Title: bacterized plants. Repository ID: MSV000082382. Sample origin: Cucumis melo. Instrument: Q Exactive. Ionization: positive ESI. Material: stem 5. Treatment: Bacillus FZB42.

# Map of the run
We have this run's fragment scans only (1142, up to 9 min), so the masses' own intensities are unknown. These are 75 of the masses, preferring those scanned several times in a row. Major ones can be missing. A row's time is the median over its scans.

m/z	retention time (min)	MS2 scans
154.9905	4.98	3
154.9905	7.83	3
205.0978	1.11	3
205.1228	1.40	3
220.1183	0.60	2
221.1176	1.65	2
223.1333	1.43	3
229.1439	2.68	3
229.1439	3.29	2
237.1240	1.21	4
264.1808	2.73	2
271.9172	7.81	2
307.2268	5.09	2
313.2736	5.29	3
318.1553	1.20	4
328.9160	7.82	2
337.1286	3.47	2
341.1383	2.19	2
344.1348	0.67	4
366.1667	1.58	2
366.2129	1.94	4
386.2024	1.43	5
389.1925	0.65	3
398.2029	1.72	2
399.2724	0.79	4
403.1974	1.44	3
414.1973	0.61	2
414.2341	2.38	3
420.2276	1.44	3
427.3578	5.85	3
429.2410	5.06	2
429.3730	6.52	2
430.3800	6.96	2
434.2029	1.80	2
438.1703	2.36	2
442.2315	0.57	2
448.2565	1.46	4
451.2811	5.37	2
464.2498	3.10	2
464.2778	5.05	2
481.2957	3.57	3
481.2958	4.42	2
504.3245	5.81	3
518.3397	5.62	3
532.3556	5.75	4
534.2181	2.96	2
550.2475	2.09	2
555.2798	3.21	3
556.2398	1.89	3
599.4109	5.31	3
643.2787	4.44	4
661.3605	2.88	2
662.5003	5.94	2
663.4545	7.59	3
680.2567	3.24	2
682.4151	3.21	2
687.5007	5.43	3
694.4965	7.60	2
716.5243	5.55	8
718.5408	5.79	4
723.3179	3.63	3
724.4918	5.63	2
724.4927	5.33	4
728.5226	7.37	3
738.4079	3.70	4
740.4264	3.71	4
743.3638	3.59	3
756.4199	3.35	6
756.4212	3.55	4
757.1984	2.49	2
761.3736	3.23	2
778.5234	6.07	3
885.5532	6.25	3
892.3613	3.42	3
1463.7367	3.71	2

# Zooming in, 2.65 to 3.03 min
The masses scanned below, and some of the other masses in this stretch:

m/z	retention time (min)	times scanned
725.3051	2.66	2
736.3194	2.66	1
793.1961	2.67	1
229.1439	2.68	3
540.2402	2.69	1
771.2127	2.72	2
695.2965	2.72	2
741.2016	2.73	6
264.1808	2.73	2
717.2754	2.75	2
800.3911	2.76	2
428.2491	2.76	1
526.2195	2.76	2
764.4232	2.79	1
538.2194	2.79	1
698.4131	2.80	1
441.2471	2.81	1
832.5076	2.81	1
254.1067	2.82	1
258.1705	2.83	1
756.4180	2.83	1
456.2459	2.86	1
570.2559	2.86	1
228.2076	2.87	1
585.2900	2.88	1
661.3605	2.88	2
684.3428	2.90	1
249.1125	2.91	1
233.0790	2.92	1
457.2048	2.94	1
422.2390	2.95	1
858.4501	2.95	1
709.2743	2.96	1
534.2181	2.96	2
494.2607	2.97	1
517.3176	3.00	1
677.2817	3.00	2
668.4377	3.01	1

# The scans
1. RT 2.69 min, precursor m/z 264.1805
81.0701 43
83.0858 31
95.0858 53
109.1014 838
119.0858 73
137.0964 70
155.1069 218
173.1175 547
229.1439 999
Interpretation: Tentatively the lipid MG 9:1;O (C12H22O5, [M+NH4]+). Confidence 0.57.
Peaks:
81.0701 C6H9+
95.0858 C7H11+
109.1014 C8H13+
119.0858 C9H11+
137.0964 C9H13O+
155.1069 C9H15O2+
173.1175 C9H17O3+
229.1439 C12H21O4+

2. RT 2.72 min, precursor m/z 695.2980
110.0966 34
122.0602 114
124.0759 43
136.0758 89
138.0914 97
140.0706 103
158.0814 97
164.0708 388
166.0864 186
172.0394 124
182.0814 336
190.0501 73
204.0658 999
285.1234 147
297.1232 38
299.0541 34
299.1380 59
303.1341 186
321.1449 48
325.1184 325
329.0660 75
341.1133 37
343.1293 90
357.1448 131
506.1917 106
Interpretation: Small ions: 158.0814 C7H12NO3+, 140.0706 C7H10NO2+, 138.0914 C8H12NO+, 136.0758 C8H10NO+, 122.0602 C7H8NO+. Formula candidates: C40H43N2O9+, score 0.11.

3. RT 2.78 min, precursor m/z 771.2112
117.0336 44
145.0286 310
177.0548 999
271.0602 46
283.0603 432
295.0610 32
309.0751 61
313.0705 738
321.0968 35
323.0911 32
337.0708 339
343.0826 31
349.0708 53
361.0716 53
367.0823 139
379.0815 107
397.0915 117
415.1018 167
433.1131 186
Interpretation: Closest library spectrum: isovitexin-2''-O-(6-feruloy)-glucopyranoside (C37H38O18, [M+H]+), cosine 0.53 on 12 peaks; too weak to name it.

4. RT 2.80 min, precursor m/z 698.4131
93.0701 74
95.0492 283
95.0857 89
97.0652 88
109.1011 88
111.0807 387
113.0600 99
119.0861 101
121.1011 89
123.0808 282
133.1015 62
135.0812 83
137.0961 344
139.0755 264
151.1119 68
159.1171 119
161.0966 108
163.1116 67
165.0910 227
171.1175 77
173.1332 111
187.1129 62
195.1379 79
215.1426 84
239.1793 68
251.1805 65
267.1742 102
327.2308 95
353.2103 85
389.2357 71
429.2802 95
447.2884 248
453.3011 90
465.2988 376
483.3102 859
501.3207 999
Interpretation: [M+NH4]+ of C36H56O12; a weak lead is CC(C)(O)C=CC(=O)C(C)(O)C1C(O)CC2(C)C3CC=C4C(CC(OC5OC(CO)C(O)C(O)C5O)C(O)C4(C)C)C3(C)C(=O)CC12C or something close to it. Confidence 0.51. Likely class: Steroids and steroid derivatives.
Peaks:
93.0701 C7H9+
95.0492 C6H7O+
95.0857 C7H11+
97.0652 C6H9O+
109.1011 C8H13+
111.0807 C7H11O+
113.0600 C6H9O2+
119.0861 C9H11+
121.1011 C9H13+
123.0808 C8H11O+
133.1015 C10H13+
135.0812 C9H11O+
137.0961 C9H13O+
139.0755 C8H11O2+
151.1119 C10H15O+
159.1171 C12H15+
161.0966 C11H13O+
163.1116 C11H15O+
165.0910 C10H13O2+
171.1175 C13H15+
173.1332 C13H17+
187.1129 C13H15O+
195.1379 C12H19O2+
215.1426 C15H19O+
239.1793 C18H23+
251.1805 C19H23+
267.1742 C19H23O+
353.2103 C23H29O3+
501.3207 C30H45O6+

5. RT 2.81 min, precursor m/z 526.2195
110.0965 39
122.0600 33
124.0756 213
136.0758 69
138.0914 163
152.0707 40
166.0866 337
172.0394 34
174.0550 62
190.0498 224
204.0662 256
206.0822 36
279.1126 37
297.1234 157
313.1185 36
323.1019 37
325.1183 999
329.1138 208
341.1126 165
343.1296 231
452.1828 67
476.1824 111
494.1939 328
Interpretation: C27H32N3O8+; most likely C27H31N3O8 as [M+H]+. No structure assigned. Confidence 0.85. Likely class: Tetrapyrroles and derivatives.
Peaks:
124.0756 C7H10NO+
136.0758 C8H10NO+
138.0914 C8H12NO+
166.0866 C9H12NO2+
174.0550 C10H8NO2+
190.0498 C10H8NO3+
204.0662 C11H10NO3+
297.1234 C17H17N2O3+
325.1183 C18H17N2O4+
329.1138 C17H17N2O5+
341.1126 C18H17N2O5+
343.1296 C18H19N2O5+
452.1828 C24H26N3O6+
476.1824 C26H26N3O6+
494.1939 C26H28N3O7+

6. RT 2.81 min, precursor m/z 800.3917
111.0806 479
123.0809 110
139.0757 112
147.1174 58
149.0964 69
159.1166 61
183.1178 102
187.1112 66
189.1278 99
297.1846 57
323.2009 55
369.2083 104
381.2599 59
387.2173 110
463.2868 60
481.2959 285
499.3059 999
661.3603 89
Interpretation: Tentative composition C39H62NO14S+. Confidence 0.53.
Peaks:
111.0806 C7H11O+
123.0809 C8H11O+
139.0757 C8H11O2+
147.1174 C11H15+
149.0964 C10H13O+
159.1166 C12H15+
183.1178 C14H15+
187.1112 C13H15O+
189.1278 C13H17O+
297.1846 C20H25O2+
323.2009 C22H27O2+
369.2083 C26H27NO+•
387.2173 C23H31O5+
481.2959 C30H41O5+
499.3059 C30H43O6+

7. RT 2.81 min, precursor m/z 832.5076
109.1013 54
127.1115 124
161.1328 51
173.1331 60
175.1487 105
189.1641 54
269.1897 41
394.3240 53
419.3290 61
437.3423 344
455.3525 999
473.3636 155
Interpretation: C42H74NO15+; most likely C42H70O15 as [M+NH4]+. No structure assigned. Confidence 0.96. Likely class: Steroids and steroid derivatives.
Peaks:
109.1013 C8H13+
127.1115 C8H15O+
161.1328 C12H17+
173.1331 C13H17+
175.1487 C13H19+
189.1641 C14H21+
269.1897 C19H25O+
437.3423 C30H45O2+
455.3525 C30H47O3+
473.3636 C30H49O4+

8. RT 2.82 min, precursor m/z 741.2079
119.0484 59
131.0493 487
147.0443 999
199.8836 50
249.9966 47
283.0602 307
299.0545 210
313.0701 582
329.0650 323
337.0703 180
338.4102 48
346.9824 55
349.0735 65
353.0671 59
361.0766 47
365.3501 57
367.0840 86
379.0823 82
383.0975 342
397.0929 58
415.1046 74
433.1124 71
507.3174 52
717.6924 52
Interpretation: Formula candidates: C23H42N4O21P+, score 0.37.

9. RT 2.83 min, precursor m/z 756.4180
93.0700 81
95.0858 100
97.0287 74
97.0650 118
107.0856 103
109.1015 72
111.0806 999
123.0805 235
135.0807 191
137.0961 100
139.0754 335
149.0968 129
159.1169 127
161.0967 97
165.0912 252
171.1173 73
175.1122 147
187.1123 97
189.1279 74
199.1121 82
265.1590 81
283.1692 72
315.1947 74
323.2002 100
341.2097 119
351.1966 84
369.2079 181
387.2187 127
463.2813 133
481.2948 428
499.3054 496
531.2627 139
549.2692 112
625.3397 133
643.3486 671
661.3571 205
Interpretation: C38H62NO14+; most likely C38H58O14 as [M+NH4]+. No structure assigned. Confidence 0.98. Likely class: Steroids and steroid derivatives.
Peaks:
93.0700 C7H9+
95.0858 C7H11+
97.0287 C5H5O2+
97.0650 C6H9O+
107.0856 C8H11+
109.1015 C8H13+
111.0806 C7H11O+
123.0805 C8H11O+
135.0807 C9H11O+
137.0961 C9H13O+
139.0754 C8H11O2+
149.0968 C10H13O+
159.1169 C12H15+
161.0967 C11H13O+
165.0912 C10H13O2+
171.1173 C13H15+
175.1122 C12H15O+
187.1123 C13H15O+
189.1279 C13H17O+
199.1121 C14H15O+
265.1590 C19H21O+
283.1692 C19H23O2+
315.1947 C20H27O3+
323.2002 C22H27O2+
351.1966 C23H27O3+
369.2079 C23H29O4+
387.2187 C23H31O5+
499.3054 C30H43O6+
549.2692 C29H41O10+
625.3397 C36H49O9+
643.3486 C36H51O10+
661.3571 C36H53O11+
Structure candidates for C38H58O14 [M+NH4]+, most likely first:
CC(=O)OC(C)(C)C=CC(=O)C(C)(O)C1C(O)CC2(C)C3C(O)C=C4C(CC(OC5OC(CO)C(O)C(O)C5O)C(O)C4(C)C)C3(C)C(=O)CC12C (in silico), p=0.14
something else, p=0.86

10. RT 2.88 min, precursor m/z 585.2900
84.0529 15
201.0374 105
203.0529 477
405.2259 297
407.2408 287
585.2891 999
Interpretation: C27H46NaO12+; most likely C27H46O12 as [M+Na]+. No structure assigned. Confidence 0.99. Likely class: Prenol lipids.
Peaks:
201.0374 C6H10NaO6+
203.0529 C6H12NaO6+
405.2259 C21H34NaO6+
407.2408 C21H36NaO6+
585.2891 C27H46NaO12+ (precursor)

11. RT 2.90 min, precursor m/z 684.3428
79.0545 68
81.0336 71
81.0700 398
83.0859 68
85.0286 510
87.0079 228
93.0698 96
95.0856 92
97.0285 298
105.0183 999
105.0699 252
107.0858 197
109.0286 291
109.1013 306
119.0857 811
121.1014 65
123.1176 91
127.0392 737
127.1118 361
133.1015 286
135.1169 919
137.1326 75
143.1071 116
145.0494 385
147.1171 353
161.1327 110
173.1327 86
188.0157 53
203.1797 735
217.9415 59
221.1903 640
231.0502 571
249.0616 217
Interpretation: C30H54NO16+; most likely C30H50O16 as [M+NH4]+. No structure assigned. Confidence 0.99.
Peaks:
79.0545 C6H7+
81.0336 C5H5O+
81.0700 C6H9+
83.0859 C6H11+
85.0286 C4H5O2+
87.0079 C3H3O3+
93.0698 C7H9+
95.0856 C7H11+
97.0285 C5H5O2+
105.0183 C3H5O4+
105.0699 C8H9+
107.0858 C8H11+
109.0286 C6H5O2+
109.1013 C8H13+
119.0857 C9H11+
121.1014 C9H13+
123.1176 C9H15+
127.0392 C6H7O3+
127.1118 C8H15O+
133.1015 C10H13+
135.1169 C10H15+
137.1326 C10H17+
143.1071 C8H15O2+
145.0494 C6H9O4+
147.1171 C11H15+
161.1327 C12H17+
173.1327 C13H17+
203.1797 C15H23+
221.1903 C15H25O+
231.0502 C9H11O7+
249.0616 C9H13O8+

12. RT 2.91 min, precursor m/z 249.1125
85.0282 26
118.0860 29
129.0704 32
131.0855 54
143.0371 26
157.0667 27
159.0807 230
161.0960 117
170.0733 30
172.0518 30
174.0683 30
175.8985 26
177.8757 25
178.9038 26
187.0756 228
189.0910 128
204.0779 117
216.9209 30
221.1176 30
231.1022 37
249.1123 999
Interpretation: Composition C14H17O4+; not identified further. Confidence 1.00.
Peaks:
85.0282 C4H5O2+
129.0704 C10H9+
131.0855 C10H11+
159.0807 C11H11O+
161.0960 C11H13O+
170.0733 C12H10O+•
172.0518 C11H8O2+•
174.0683 C11H10O2+•
187.0756 C12H11O2+
189.0910 C12H13O2+
204.0779 C12H12O3+•
221.1176 C13H17O3+
231.1022 C14H15O3+
249.1123 C14H17O4+ (precursor)

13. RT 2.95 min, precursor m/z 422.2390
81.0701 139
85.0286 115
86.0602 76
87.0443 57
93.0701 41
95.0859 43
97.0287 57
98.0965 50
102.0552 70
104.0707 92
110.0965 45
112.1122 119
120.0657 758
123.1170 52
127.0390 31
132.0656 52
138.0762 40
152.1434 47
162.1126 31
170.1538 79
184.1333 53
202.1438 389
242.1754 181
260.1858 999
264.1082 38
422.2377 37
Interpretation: Composition C19H36NO9+; not identified further. Confidence 0.94.
Peaks:
81.0701 C6H9+
85.0286 C4H5O2+
86.0602 C4H8NO+
87.0443 C4H7O2+
93.0701 C7H9+
95.0859 C7H11+
97.0287 C5H5O2+
98.0965 C6H12N+
102.0552 C4H8NO2+
104.0707 C4H10NO2+
110.0965 C7H12N+
112.1122 C7H14N+
120.0657 C4H10NO3+
123.1170 C9H15+
132.0656 C5H10NO3+
138.0762 C4H12NO4+
152.1434 C10H18N+
170.1538 C10H20NO+
184.1333 C10H18NO2+
202.1438 C10H20NO3+
242.1754 C13H24NO3+
260.1858 C13H26NO4+
422.2377 C19H36NO9+ (precursor)

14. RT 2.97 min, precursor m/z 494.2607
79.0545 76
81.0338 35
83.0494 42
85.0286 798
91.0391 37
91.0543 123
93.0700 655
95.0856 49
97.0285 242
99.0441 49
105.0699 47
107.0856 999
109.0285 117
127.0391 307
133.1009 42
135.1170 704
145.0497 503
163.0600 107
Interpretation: Level 3: related to the [M+NH4]+ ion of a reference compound, CC1(C)C2CC=C(COC3OC(COC4OCC(O)(CO)C4O)C(O)C(O)C3O)C1C2, with +CH2O (+30.0106 Da). Ion C22H40NO11+, neutral C22H36O11. Treat the relationship as a lead only.
Peaks:
79.0545 C6H7+
81.0338 C5H5O+
85.0286 C4H5O2+
91.0391 C3H7O3+
91.0543 C7H7+
93.0700 C7H9+
95.0856 C7H11+
97.0285 C5H5O2+
99.0441 C5H7O2+
105.0699 C8H9+
107.0856 C8H11+
109.0285 C6H5O2+
127.0391 C6H7O3+
133.1009 C10H13+
135.1170 C10H15+
145.0497 C6H9O4+
163.0600 C6H11O5+

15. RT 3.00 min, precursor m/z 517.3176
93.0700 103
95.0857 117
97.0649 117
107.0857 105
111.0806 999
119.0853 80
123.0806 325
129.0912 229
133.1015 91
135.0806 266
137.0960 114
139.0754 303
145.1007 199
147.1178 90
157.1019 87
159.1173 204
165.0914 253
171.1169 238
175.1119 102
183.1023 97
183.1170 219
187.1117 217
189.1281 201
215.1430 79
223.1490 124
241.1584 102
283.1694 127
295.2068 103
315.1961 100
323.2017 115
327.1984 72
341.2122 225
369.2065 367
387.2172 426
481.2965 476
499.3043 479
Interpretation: Tentative: Cucurbitacin D (C30H44O7, [M+H]+), CC(C)(O)C=CC(=O)C(C)(O)C1C(O)CC2(C)C3CC=C4C(CC(O)C(=O)C4(C)C)C3(C)C(=O)CC12C, or a close isomer. Belongs to Lipids and lipid-like molecules / Steroids and steroid derivatives.
Peaks:
93.0700 C7H9+
95.0857 C7H11+
97.0649 C6H9O+
107.0857 C8H11+
111.0806 C7H11O+
119.0853 C9H11+
123.0806 C8H11O+
133.1015 C10H13+
135.0806 C9H11O+
137.0960 C9H13O+
139.0754 C8H11O2+
145.1007 C11H13+
147.1178 C11H15+
157.1019 C12H13+
159.1173 C12H15+
165.0914 C10H13O2+
171.1169 C13H15+
175.1119 C12H15O+
187.1117 C13H15O+
189.1281 C13H17O+
223.1490 C17H19+
241.1584 C17H21O+
369.2065 C23H29O4+
387.2172 C23H31O5+
481.2965 C30H41O5+
499.3043 C30H43O6+

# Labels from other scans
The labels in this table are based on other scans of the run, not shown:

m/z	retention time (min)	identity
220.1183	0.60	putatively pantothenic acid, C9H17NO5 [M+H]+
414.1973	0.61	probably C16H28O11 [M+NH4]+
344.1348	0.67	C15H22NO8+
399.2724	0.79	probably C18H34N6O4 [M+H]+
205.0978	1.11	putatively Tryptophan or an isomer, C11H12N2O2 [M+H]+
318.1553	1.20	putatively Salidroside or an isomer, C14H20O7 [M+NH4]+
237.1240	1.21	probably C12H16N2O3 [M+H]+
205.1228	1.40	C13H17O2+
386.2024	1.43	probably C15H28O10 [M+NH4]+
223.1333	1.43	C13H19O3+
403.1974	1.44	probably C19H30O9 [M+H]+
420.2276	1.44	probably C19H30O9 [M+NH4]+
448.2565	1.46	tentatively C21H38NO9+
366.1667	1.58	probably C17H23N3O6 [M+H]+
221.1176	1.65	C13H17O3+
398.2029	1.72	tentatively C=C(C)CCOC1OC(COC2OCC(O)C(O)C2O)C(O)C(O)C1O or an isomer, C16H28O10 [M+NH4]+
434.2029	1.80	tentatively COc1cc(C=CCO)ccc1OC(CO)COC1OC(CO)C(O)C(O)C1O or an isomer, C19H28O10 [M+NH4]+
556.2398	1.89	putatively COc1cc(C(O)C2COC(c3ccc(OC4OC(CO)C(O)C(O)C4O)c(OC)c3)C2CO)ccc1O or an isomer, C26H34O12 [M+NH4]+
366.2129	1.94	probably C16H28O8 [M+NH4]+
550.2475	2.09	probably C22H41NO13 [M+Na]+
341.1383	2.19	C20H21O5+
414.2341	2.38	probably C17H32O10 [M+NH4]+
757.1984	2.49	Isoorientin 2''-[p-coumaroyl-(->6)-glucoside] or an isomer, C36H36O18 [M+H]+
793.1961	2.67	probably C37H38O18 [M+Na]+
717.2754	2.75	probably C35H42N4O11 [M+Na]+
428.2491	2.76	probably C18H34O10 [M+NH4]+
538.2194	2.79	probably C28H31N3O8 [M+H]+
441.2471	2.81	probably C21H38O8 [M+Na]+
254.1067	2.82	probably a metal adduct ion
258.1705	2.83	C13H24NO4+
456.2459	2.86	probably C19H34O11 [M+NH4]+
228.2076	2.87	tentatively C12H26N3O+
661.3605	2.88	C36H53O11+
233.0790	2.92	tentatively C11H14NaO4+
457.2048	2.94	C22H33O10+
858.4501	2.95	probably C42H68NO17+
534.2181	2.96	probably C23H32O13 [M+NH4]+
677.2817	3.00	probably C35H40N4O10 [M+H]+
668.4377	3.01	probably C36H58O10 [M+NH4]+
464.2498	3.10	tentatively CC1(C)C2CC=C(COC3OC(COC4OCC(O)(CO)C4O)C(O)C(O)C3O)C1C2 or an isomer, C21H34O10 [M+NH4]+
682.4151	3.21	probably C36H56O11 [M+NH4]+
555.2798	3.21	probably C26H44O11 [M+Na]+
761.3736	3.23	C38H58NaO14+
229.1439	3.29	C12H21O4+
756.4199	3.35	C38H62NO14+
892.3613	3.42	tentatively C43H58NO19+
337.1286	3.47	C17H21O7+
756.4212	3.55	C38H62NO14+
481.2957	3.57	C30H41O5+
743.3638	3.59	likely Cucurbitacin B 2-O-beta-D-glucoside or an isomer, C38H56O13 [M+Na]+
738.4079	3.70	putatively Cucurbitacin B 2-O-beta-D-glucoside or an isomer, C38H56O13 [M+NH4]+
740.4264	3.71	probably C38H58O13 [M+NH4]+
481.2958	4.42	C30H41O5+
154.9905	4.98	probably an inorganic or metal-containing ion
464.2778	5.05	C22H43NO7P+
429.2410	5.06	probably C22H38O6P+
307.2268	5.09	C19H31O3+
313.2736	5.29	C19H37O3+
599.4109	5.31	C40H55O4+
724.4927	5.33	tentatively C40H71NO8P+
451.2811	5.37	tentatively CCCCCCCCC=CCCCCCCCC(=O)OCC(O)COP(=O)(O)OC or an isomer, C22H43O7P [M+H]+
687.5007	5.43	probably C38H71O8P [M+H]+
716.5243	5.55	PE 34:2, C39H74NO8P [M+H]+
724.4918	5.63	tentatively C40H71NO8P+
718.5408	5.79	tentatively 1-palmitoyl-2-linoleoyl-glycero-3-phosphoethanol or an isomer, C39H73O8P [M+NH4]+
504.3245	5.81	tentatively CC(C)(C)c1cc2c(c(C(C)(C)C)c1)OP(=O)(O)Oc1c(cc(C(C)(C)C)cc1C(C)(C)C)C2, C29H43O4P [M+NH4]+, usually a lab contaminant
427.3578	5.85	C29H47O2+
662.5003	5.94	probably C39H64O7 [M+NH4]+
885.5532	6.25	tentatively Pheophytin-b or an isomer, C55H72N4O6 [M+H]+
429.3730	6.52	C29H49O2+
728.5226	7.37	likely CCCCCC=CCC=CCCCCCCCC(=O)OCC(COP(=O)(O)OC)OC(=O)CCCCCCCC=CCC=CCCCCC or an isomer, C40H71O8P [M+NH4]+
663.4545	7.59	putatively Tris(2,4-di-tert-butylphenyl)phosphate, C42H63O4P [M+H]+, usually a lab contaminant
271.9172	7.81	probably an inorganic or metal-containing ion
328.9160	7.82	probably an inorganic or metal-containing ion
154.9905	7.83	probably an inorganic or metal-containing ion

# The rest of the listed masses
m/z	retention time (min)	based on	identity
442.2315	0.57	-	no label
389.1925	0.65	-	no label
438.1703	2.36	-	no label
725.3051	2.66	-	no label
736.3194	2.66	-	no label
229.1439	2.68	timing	probably [M+H-H2O]+ of the molecule that gives 264.1808 (tentatively MG 9:1;O)
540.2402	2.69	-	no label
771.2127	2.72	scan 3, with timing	probably [M+H]+ of the molecule that gives 793.1961 (C37H38O18)
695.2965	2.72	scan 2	no label
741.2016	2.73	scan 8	no label
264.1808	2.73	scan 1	tentatively MG 9:1;O, C12H22O5 [M+NH4]+
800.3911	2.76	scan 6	tentatively C39H62NO14S+
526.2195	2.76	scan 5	probably C27H31N3O8 [M+H]+
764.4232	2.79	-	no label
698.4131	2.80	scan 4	tentatively CC(C)(O)C=CC(=O)C(C)(O)C1C(O)CC2(C)C3CC=C4C(CC(OC5OC(CO)C(O)C(O)C5O)C(O)C4(C)C)C3(C)C(=O)CC12C or an isomer, C36H56O12 [M+NH4]+
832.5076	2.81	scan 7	probably C42H70O15 [M+NH4]+
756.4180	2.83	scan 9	probably C38H58O14 [M+NH4]+
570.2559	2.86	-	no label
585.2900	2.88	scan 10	probably C27H46O12 [M+Na]+
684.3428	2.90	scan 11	probably C30H50O16 [M+NH4]+
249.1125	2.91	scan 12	C14H17O4+
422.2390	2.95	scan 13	C19H36NO9+
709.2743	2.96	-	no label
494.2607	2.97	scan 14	probably C22H36O11 [M+NH4]+
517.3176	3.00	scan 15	tentatively Cucurbitacin D or an isomer, C30H44O7 [M+H]+
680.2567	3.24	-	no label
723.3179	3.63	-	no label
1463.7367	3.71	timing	probably [2M+Na]+ of the molecule that gives 738.4079 (putatively Cucurbitacin B 2-O-beta-D-glucoside or an isomer)
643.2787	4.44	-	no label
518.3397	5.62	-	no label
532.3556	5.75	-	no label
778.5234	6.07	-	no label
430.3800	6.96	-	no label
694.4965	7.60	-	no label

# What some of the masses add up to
- At 2.67 min, 2 masses probably come from one molecule, C37H38O18: 793.1961 [M+Na]+ and 771.2127 [M+H]+.
- At 2.73 min, 2 masses probably come from one molecule, tentatively MG 9:1;O (C12H22O5): 264.1808 [M+NH4]+ and 229.1439 [M+H-H2O]+.
- At 3.70 min, 2 masses probably come from one molecule, putatively Cucurbitacin B 2-O-beta-D-glucoside or an isomer (C38H56O13): 738.4079 [M+NH4]+ and 1463.7367 [2M+Na]+.